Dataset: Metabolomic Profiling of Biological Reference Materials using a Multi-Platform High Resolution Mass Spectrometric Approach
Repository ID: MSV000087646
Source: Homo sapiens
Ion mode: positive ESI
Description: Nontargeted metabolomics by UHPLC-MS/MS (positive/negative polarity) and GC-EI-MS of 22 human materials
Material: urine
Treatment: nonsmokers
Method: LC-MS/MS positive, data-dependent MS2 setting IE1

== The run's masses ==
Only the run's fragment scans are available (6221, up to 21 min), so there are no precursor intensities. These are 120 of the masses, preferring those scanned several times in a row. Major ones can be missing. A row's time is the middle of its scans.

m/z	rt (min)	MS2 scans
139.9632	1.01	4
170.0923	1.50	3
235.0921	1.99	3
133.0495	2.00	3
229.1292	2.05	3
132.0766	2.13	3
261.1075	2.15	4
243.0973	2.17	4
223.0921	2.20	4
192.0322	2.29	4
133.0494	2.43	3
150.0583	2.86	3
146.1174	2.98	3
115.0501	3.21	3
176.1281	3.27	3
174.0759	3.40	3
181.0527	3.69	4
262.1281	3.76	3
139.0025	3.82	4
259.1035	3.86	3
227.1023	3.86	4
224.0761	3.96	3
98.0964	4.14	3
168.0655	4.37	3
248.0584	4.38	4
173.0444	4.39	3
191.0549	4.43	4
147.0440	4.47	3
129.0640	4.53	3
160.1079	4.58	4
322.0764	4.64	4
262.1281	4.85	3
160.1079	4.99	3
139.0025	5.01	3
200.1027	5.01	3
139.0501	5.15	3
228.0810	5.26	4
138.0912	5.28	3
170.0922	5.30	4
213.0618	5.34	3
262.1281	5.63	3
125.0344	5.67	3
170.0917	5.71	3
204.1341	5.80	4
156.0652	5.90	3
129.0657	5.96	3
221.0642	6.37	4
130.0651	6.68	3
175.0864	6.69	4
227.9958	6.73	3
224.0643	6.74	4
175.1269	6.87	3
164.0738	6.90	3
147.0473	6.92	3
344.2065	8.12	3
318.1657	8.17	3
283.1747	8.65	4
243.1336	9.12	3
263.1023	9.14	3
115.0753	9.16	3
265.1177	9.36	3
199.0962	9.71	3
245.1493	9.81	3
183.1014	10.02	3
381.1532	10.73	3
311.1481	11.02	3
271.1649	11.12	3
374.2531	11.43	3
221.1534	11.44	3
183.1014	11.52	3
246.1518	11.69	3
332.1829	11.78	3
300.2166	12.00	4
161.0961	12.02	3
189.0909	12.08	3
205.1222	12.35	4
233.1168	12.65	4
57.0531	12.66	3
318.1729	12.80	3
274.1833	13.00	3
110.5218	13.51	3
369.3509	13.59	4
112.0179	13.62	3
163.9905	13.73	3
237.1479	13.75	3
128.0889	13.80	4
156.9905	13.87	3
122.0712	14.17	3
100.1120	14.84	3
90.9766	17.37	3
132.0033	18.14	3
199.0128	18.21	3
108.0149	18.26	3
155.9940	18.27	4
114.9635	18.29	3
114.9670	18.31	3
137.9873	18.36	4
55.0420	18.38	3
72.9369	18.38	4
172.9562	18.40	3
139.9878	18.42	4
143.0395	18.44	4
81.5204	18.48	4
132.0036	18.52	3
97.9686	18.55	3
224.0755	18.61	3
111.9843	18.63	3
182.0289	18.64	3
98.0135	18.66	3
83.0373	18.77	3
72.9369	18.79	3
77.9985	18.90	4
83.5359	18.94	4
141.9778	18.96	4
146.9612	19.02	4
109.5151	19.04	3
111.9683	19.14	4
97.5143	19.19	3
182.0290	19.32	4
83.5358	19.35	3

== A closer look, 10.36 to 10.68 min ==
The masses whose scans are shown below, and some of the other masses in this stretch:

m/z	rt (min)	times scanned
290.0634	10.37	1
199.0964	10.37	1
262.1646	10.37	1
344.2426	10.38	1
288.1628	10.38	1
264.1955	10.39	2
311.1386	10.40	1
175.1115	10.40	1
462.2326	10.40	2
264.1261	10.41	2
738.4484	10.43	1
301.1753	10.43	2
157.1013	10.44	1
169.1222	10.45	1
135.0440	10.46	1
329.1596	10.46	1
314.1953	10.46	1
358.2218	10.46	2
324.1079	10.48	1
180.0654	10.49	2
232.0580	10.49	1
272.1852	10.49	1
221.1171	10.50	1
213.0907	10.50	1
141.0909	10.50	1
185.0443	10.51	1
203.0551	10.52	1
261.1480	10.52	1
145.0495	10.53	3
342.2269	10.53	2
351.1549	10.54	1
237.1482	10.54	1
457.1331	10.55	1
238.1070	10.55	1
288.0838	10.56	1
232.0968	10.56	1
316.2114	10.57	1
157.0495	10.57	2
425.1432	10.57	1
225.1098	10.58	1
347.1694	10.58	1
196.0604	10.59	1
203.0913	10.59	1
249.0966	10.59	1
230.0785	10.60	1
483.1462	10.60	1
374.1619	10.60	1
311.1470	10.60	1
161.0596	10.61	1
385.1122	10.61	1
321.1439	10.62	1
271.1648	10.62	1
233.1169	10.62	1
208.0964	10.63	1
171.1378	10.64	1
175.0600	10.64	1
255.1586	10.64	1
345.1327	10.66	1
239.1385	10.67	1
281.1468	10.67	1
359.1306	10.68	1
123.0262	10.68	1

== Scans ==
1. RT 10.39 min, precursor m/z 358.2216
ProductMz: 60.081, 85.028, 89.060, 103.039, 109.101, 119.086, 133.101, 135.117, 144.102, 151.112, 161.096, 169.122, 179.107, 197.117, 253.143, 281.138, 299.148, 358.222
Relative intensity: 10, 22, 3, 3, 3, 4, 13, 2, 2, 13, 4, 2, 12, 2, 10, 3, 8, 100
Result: CAR 11:2;O2, C18H31NO6, [M+H]+; acylcarnitine by its class-specific fragments. The places of the oxygens and of any double bond are not determined.
Peaks: 60.081 = C3H10N+; 85.028 = C4H5O2+; 89.060 = C4H9O2+; 103.039 = C4H7O3+; 109.101 = C8H13+; 119.086 = C9H11+; 133.101 = C10H13+; 135.117 = C10H15+; 144.102 = C7H14NO2+; 151.112 = C10H15O+; 161.096 = C11H13O+; 169.122 = C10H17O2+; 179.107 = C11H15O2+; 197.117 = C11H17O3+; 253.143 = C14H21O4+; 281.138 = C15H21O5+; 299.148 = C15H23O6+; 358.222 = C18H32NO6+ precursor

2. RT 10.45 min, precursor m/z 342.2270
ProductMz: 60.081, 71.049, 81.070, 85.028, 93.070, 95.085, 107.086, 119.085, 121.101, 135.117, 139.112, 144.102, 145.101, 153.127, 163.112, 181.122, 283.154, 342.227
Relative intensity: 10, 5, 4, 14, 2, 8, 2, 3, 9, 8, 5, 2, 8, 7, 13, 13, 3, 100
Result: acylcarnitine; CAR 11:2;O; C18H31NO5; [M+H]+.
Peaks: 60.081 = C3H10N+; 71.049 = C4H7O+; 81.070 = C6H9+; 85.028 = C4H5O2+; 93.070 = C7H9+; 95.085 = C7H11+; 107.086 = C8H11+; 119.085 = C9H11+; 121.101 = C9H13+; 135.117 = C10H15+; 139.112 = C9H15O+; 144.102 = C7H14NO2+; 145.101 = C11H13+; 153.127 = C10H17O+; 163.112 = C11H15O+; 181.122 = C11H17O2+; 283.154 = C15H23O5+; 342.227 = C18H32NO5+ precursor

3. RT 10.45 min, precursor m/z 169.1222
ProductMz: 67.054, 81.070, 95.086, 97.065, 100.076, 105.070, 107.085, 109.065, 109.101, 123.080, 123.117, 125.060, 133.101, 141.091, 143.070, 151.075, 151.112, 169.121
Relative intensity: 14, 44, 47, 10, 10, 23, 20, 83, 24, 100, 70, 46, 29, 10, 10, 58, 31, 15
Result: Composition C10H17O2+; not identified further.
Peaks: 67.054 = C5H7+; 81.070 = C6H9+; 95.086 = C7H11+; 97.065 = C6H9O+; 105.070 = C8H9+; 107.085 = C8H11+; 109.065 = C7H9O+; 109.101 = C8H13+; 123.080 = C8H11O+; 123.117 = C9H15+; 125.060 = C7H9O2+; 133.101 = C10H13+; 141.091 = C8H13O2+; 151.112 = C10H15O+; 169.121 = C10H17O2+ precursor

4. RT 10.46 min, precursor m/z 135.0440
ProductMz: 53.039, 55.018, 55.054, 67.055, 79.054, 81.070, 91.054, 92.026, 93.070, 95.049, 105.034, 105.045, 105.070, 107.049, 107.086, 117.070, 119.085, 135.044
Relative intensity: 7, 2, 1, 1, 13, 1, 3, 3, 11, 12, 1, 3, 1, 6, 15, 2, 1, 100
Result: Composition C8H7O2+; not identified further.
Peaks: 53.039 = C4H5+; 55.018 = C3H3O+; 79.054 = C6H7+; 91.054 = C7H7+; 92.026 = C6H4O+•; 105.034 = C7H5O+; 107.049 = C7H7O+; 135.044 = C8H7O2+ precursor

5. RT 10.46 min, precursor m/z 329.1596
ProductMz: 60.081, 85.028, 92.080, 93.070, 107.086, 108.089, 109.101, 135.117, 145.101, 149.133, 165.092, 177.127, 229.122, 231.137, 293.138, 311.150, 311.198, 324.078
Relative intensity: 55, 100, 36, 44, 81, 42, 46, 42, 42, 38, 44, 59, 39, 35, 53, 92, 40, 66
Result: Ion formula probably C16H25O7+.
Peaks: 85.028 = C4H5O2+; 93.070 = C7H9+; 107.086 = C8H11+; 109.101 = C8H13+; 135.117 = C10H15+; 145.101 = C11H13+; 149.133 = C11H17+; 165.092 = C10H13O2+; 177.127 = C12H17O+; 229.122 = C15H17O2+; 231.137 = C15H19O2+; 293.138 = C16H21O5+; 311.150 = C16H23O6+

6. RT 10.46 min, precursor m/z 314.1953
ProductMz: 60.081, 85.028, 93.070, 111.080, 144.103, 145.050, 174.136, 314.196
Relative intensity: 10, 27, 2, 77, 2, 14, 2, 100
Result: Ranked ion formulas (unconfirmed): C16H28NO5+ 0.81. Under C16H28NO5+: fragment formulas: 145.050 C6H9O4+, 111.080 C7H11O+, 85.028 C4H5O2+, 60.081 C3H10N+.

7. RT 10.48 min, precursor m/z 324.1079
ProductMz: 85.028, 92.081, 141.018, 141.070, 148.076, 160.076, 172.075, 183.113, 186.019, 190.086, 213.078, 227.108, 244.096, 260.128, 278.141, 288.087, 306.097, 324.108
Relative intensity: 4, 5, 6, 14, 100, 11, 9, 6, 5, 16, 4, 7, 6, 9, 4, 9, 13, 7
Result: Likely formula C15H17NO7 ([M+H]+, ion C15H18NO7+).
Peaks: 85.028 = C4H5O2+; 141.018 = C6H5O4+; 141.070 = C11H9+; 148.076 = C9H10NO+; 160.076 = C10H10NO+; 172.075 = C11H10NO+; 190.086 = C11H12NO2+; 244.096 = C14H14NO3+; 288.087 = C15H14NO5+; 306.097 = C15H16NO6+; 324.108 = C15H18NO7+ precursor
Candidates for C15H17NO7 [M+H]+, with the chance of each: Cn1cc(OC2OC(C(=O)O)C(O)C(O)C2O)c2ccccc21 (0.05); COc1ccc2c(ccn2C2OC(C(=O)O)C(O)C(O)C2O)c1 (in silico) (0.05); not listed (0.90)

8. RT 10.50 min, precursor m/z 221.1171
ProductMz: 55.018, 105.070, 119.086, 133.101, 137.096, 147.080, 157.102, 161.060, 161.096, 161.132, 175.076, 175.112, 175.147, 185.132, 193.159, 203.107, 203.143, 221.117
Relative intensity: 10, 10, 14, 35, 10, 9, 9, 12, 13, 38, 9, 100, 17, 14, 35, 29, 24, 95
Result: Composition C13H17O3+; not identified further.
Peaks: 55.018 = C3H3O+; 105.070 = C8H9+; 119.086 = C9H11+; 133.101 = C10H13+; 137.096 = C9H13O+; 147.080 = C10H11O+; 157.102 = C12H13+; 161.060 = C10H9O2+; 161.096 = C11H13O+; 175.076 = C11H11O2+; 175.112 = C12H15O+; 203.107 = C13H15O2+; 221.117 = C13H17O3+ precursor

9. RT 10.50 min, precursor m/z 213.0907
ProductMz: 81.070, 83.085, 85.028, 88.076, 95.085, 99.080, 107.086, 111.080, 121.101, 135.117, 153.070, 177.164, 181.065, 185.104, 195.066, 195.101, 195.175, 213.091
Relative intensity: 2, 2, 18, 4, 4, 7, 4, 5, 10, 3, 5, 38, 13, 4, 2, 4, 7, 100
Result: Ion formula probably C14H13O2+. This ion alone may not settle the call.

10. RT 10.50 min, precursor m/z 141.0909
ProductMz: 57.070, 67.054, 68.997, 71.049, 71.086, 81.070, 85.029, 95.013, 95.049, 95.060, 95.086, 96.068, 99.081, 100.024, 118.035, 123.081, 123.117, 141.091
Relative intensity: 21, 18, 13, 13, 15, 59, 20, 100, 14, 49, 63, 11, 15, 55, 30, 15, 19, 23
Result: Composition C8H13O2+; not identified further.

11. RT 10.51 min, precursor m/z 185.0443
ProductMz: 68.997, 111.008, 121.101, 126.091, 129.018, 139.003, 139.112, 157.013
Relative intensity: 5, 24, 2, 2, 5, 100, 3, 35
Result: Composition C8H9O5+; not identified further.
Peaks: 68.997 = C3HO2+; 111.008 = C5H3O3+; 129.018 = C5H5O4+; 157.013 = C6H5O5+
Candidates, with the chance of each: 3-ethoxycarbonylpent-2-enedioic acid, CCOC(=O)C(=CC(=O)O)CC(=O)O as [M+H-H2O]+ (0.25); ethyl 2-(2,5-dioxofuran-3-yl)acetate, CCOC(=O)CC1=CC(=O)OC1=O as [M+H]+ (0.18); Ethyl aconitate, CCOC(=O)C=C(CC(=O)O)C(=O)O as [M+H-H2O]+ (0.13); ethyl (2E)-2-(4-hydroxy-5-oxofuran-2-ylidene)acetate, CCOC(=O)C=C1C=C(O)C(=O)O1 as [M+H]+ (0.04); not listed (0.40)

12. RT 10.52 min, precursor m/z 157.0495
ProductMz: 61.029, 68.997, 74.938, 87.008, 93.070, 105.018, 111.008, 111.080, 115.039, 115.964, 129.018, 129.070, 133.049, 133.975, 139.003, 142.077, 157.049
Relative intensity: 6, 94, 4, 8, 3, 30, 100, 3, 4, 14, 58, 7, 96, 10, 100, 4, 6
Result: Composition C7H9O4+; not identified further.
Peaks: 61.029 = C2H5O2+; 68.997 = C3HO2+; 87.008 = C3H3O3+; 105.018 = C3H5O4+; 111.008 = C5H3O3+; 115.039 = C5H7O3+; 129.018 = C5H5O4+; 157.049 = C7H9O4+ precursor

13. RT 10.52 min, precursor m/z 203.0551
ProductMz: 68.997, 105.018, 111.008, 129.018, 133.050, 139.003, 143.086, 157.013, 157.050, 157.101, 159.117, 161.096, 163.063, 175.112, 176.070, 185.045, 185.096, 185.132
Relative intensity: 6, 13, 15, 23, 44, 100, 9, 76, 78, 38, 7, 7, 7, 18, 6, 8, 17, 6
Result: Likely formula C8H10O6 ([M+H]+, ion C8H11O6+).
Peaks: 68.997 = C3HO2+; 105.018 = C3H5O4+; 111.008 = C5H3O3+; 129.018 = C5H5O4+; 133.050 = C5H9O4+; 157.013 = C6H5O5+; 157.050 = C7H9O4+; 185.045 = C8H9O5+
Candidates for C8H10O6 [M+H]+, with the chance of each: Ethyl aconitate, CCOC(=O)C=C(CC(=O)O)C(=O)O (0.24); 3-ethoxycarbonylpent-2-enedioic acid, CCOC(=O)C(=CC(=O)O)CC(=O)O (0.05); CCOC(=O)CC(=O)CC(=O)C(=O)O (in silico) (0.05); 2-(3-ethoxy-3-oxopropylidene)propanedioic acid, CCOC(=O)CC=C(C(=O)O)C(=O)O (0.03); not listed (0.63)

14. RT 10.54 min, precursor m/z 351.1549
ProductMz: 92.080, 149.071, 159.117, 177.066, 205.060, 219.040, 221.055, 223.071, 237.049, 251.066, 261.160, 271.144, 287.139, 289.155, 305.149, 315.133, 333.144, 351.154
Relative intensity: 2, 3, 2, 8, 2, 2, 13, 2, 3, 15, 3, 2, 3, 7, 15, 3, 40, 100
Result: Composition C17H23N2O6+; not identified further.
Peaks: 149.071 = C8H9N2O+; 159.117 = C12H15+; 177.066 = C9H9N2O2+; 219.040 = C10H7N2O4+; 221.055 = C10H9N2O4+; 223.071 = C10H11N2O4+; 251.066 = C11H11N2O5+; 261.160 = C15H21N2O2+; 271.144 = C16H19N2O2+; 287.139 = C16H19N2O3+; 289.155 = C16H21N2O3+; 305.149 = C16H21N2O4+; 315.133 = C17H19N2O4+; 333.144 = C17H21N2O5+; 351.154 = C17H23N2O6+ precursor

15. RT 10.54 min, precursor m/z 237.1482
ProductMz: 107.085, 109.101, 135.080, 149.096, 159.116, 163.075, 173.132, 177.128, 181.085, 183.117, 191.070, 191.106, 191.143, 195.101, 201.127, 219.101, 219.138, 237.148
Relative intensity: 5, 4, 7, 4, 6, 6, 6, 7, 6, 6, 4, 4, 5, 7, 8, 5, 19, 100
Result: Likely formula C14H20O3 ([M+H]+, ion C14H21O3+).
Peaks: 107.085 = C8H11+; 109.101 = C8H13+; 135.080 = C9H11O+; 149.096 = C10H13O+; 159.116 = C12H15+; 163.075 = C10H11O2+; 173.132 = C13H17+; 177.128 = C12H17O+; 181.085 = C10H13O3+; 183.117 = C14H15+; 191.143 = C13H19O+; 195.101 = C11H15O3+; 201.127 = C14H17O+; 219.138 = C14H19O2+; 237.148 = C14H21O3+ precursor

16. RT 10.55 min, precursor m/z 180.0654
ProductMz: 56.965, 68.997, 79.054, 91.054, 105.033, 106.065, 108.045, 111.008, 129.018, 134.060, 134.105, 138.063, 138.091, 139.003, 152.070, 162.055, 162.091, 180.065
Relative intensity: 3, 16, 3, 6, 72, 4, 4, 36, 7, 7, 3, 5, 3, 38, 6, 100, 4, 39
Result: Likely formula C9H9NO3 ([M+H]+, ion C9H10NO3+).
Peaks: 68.997 = C3HO2+; 91.054 = C7H7+; 105.033 = C7H5O+; 108.045 = C6H6NO+; 111.008 = C5H3O3+; 134.060 = C8H8NO+; 152.070 = C8H10NO2+; 162.055 = C9H8NO2+; 180.065 = C9H10NO3+ precursor
Candidates for C9H9NO3 [M+H]+, with the chance of each: Hippuric acid, O=C(O)CNC(=O)c1ccccc1 (0.19); 3-hydroxy-2-methyl-2,3-dihydro-1H-indole-5,6-dione, CC1NC2=CC(=O)C(=O)C=C2C1O (0.13); Adrenochrome, CN1CC(O)C2=CC(=O)C(=O)C=C21 (0.10); not listed (0.58)

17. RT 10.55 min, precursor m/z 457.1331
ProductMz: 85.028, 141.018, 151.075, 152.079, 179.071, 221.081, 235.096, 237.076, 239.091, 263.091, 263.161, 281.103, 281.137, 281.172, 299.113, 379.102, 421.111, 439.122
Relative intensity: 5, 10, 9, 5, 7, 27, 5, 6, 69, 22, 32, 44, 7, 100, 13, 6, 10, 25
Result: Ion formula probably C20H25O12+.

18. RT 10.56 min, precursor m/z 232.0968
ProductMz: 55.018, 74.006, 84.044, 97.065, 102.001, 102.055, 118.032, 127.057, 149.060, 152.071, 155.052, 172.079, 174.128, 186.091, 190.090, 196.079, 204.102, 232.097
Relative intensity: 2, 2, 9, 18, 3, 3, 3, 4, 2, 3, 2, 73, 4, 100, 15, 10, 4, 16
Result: Composition C13H14NO3+; not identified further.
Peaks: 84.044 = C4H6NO+; 97.065 = C6H9O+; 186.091 = C12H12NO+; 232.097 = C13H14NO3+ precursor
Candidates for C13H13NO3 [M+H]+, with the chance of each: Pestallic acid G, CC(=CCC(=O)O)c1cc2cc(N)ccc2o1 (0.11); 3-(4-hydroxy-2-methylquinolin-3-yl)propanoic acid, Cc1nc2ccccc2c(O)c1CCC(=O)O (0.08); not listed (0.81)

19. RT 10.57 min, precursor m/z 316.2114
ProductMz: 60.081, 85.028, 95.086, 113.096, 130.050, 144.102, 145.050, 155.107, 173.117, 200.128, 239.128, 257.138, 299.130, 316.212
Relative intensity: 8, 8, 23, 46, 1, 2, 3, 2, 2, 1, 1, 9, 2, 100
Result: Likely formula C16H29NO5 ([M+H]+, ion C16H30NO5+).
Peaks: 60.081 = C3H10N+; 85.028 = C4H5O2+; 95.086 = C7H11+; 113.096 = C7H13O+; 145.050 = C6H9O4+; 155.107 = C9H15O2+; 257.138 = C13H21O5+; 316.212 = C16H30NO5+ precursor

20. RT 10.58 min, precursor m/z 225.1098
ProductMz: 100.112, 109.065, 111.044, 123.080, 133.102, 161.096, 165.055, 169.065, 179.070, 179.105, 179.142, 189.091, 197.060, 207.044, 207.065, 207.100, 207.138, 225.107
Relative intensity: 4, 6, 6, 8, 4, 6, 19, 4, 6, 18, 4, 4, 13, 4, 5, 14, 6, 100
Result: Neutral losses: H2O to 207.100, CH2O2 to 179.105.

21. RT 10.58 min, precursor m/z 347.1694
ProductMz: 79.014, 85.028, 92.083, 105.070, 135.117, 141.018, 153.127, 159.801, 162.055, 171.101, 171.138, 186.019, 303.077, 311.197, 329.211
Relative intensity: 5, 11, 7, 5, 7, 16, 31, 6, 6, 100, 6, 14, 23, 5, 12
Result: Ion formula probably C16H27O8+. This ion alone may not settle the call.
Peaks: 85.028 = C4H5O2+; 105.070 = C8H9+; 135.117 = C10H15+; 141.018 = C6H5O4+; 153.127 = C10H17O+; 171.101 = C9H15O3+; 171.138 = C10H19O2+

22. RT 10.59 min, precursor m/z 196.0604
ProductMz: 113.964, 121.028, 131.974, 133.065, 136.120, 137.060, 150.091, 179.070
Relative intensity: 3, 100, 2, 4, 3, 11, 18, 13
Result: Ion formula probably C9H10NO4+. The call may need more than this one scan.
Peaks: 121.028 = C7H5O2+; 137.060 = C8H9O2+

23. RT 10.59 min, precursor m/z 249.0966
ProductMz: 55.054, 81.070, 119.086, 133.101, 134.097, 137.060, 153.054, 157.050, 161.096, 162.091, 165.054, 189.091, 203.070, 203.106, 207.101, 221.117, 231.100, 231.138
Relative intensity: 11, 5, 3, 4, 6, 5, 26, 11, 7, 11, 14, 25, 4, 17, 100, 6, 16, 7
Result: Ion formula probably C10H17O7+. This ion alone may not settle the call. Some main peaks are unassigned, so the spectrum may be mixed.

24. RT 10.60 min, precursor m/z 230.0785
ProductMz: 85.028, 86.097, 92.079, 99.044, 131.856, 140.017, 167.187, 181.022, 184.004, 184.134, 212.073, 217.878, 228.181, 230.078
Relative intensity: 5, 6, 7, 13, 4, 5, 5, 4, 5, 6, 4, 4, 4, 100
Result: Ion formula probably C11H13NNaO3+. This ion alone may not settle the call.

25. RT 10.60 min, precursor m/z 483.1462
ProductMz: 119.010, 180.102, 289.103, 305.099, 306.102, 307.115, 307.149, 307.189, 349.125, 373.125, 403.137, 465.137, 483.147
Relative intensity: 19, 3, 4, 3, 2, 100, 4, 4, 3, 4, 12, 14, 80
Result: Likely formula C20H28O12 ([M+Na]+, ion C20H28NaO12+).
Peaks: 119.010 = C5H4NaO2+; 307.115 = C14H20NaO6+; 403.137 = C19H24NaO8+; 465.137 = C20H26NaO11+; 483.147 = C20H28NaO12+ precursor

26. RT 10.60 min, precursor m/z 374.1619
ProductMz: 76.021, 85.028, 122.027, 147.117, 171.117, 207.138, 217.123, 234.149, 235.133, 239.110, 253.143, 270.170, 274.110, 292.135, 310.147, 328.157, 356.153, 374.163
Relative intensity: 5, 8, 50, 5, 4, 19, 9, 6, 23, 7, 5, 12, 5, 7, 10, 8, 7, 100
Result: Composition C17H28NO6S+; not identified further. Class: Carboxylic acids and derivatives.
Peaks: 76.021 = C2H6NS+; 85.028 = C4H5O2+; 122.027 = C3H8NO2S+; 147.117 = C11H15+; 171.117 = C13H15+; 207.138 = C13H19O2+; 217.123 = C14H17O2+; 234.149 = C14H20NO2+; 235.133 = C14H19O3+; 239.110 = C13H19O2S+; 253.143 = C14H21O4+; 270.170 = C14H24NO4+; 274.110 = C12H20NO4S+; 310.147 = C16H24NO3S+; 328.157 = C16H26NO4S+; 356.153 = C17H26NO5S+; 374.163 = C17H28NO6S+ precursor

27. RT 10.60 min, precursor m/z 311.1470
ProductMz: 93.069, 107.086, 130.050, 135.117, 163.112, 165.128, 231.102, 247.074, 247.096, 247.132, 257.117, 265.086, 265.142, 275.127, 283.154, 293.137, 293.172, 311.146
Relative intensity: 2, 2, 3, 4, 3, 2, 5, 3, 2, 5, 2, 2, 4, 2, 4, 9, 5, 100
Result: Neutral losses: H2O to 293.137, CH2O2 to 265.142, CH2O2 + H2O to 247.132. Low-mass fragments fit 165.128 C11H17O+, 135.117 C10H15+, 130.050 C5H8NO3+, 107.086 C8H11+, 93.069 C7H9+.

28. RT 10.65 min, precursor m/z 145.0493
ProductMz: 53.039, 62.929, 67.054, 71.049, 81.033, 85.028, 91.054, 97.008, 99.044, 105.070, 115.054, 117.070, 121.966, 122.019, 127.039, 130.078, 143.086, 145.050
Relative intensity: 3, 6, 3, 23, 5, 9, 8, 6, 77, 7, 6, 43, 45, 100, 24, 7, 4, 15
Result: Composition C6H9O4+; not identified further.

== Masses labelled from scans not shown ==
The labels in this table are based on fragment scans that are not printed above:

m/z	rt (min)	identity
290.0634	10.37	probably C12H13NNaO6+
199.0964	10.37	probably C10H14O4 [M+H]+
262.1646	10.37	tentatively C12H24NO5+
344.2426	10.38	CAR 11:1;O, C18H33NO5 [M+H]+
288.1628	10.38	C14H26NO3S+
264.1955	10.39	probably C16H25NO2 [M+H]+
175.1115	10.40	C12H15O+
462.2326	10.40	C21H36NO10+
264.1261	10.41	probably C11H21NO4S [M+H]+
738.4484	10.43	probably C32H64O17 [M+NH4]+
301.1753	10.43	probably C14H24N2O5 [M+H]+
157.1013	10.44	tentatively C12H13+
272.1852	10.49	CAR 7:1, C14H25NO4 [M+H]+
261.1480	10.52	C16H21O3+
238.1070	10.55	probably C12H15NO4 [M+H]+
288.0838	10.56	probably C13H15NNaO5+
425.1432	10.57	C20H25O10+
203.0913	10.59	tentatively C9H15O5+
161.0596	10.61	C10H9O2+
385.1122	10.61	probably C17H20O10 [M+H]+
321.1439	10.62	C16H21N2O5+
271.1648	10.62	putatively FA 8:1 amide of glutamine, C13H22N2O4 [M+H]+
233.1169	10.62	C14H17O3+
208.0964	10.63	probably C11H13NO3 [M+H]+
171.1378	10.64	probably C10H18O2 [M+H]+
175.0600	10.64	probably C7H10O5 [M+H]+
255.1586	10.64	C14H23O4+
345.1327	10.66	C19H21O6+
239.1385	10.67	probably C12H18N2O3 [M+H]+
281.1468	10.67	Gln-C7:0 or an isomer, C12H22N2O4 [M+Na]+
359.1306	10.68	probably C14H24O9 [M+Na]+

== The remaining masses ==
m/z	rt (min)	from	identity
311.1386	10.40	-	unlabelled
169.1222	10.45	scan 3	C10H17O2+
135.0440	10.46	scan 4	C8H7O2+
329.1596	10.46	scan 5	tentatively C16H25O7+
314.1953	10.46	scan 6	unlabelled
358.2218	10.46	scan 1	CAR 11:2;O2, C18H31NO6 [M+H]+
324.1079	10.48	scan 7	probably C15H17NO7 [M+H]+
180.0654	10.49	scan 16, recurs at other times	probably C9H9NO3 [M+H]+ (perhaps background, or a peak's tail)
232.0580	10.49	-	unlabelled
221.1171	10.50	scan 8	C13H17O3+
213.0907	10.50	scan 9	tentatively C14H13O2+
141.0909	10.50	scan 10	probably C8H13O2+
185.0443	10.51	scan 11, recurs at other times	C8H9O5+ (perhaps background, or a peak's tail)
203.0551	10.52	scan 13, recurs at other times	probably C8H10O6 [M+H]+ (perhaps background, or a peak's tail)
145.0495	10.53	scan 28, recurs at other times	probably C6H9O4+ (perhaps background, or a peak's tail)
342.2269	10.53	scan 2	CAR 11:2;O, C18H31NO5 [M+H]+
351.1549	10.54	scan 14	C17H23N2O6+
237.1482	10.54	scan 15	probably C14H20O3 [M+H]+
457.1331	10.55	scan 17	tentatively C20H25O12+
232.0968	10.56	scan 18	C13H14NO3+
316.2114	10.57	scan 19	probably C16H29NO5 [M+H]+
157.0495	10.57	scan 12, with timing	probably [M+H-H2O]+ of the molecule that gives 175.0600 (C7H10O5)
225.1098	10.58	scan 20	unlabelled
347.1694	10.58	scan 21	tentatively C16H27O8+
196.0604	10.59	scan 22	tentatively C9H10NO4+
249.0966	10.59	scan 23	tentatively C10H17O7+ (the spectrum may be mixed)
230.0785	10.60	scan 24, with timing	probably [M+Na]+ of the molecule that gives 208.0964 (C11H13NO3)
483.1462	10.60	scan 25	probably C20H28O12 [M+Na]+
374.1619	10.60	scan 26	C17H28NO6S+
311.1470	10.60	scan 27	unlabelled
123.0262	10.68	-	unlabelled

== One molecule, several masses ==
- At 10.63 min, 2 masses probably come from one molecule, C11H13NO3: 208.0964 [M+H]+ and 230.0785 [M+Na]+.
- At 10.64 min, 2 masses probably come from one molecule, C7H10O5: 175.0600 [M+H]+ and 157.0495 [M+H-H2O]+.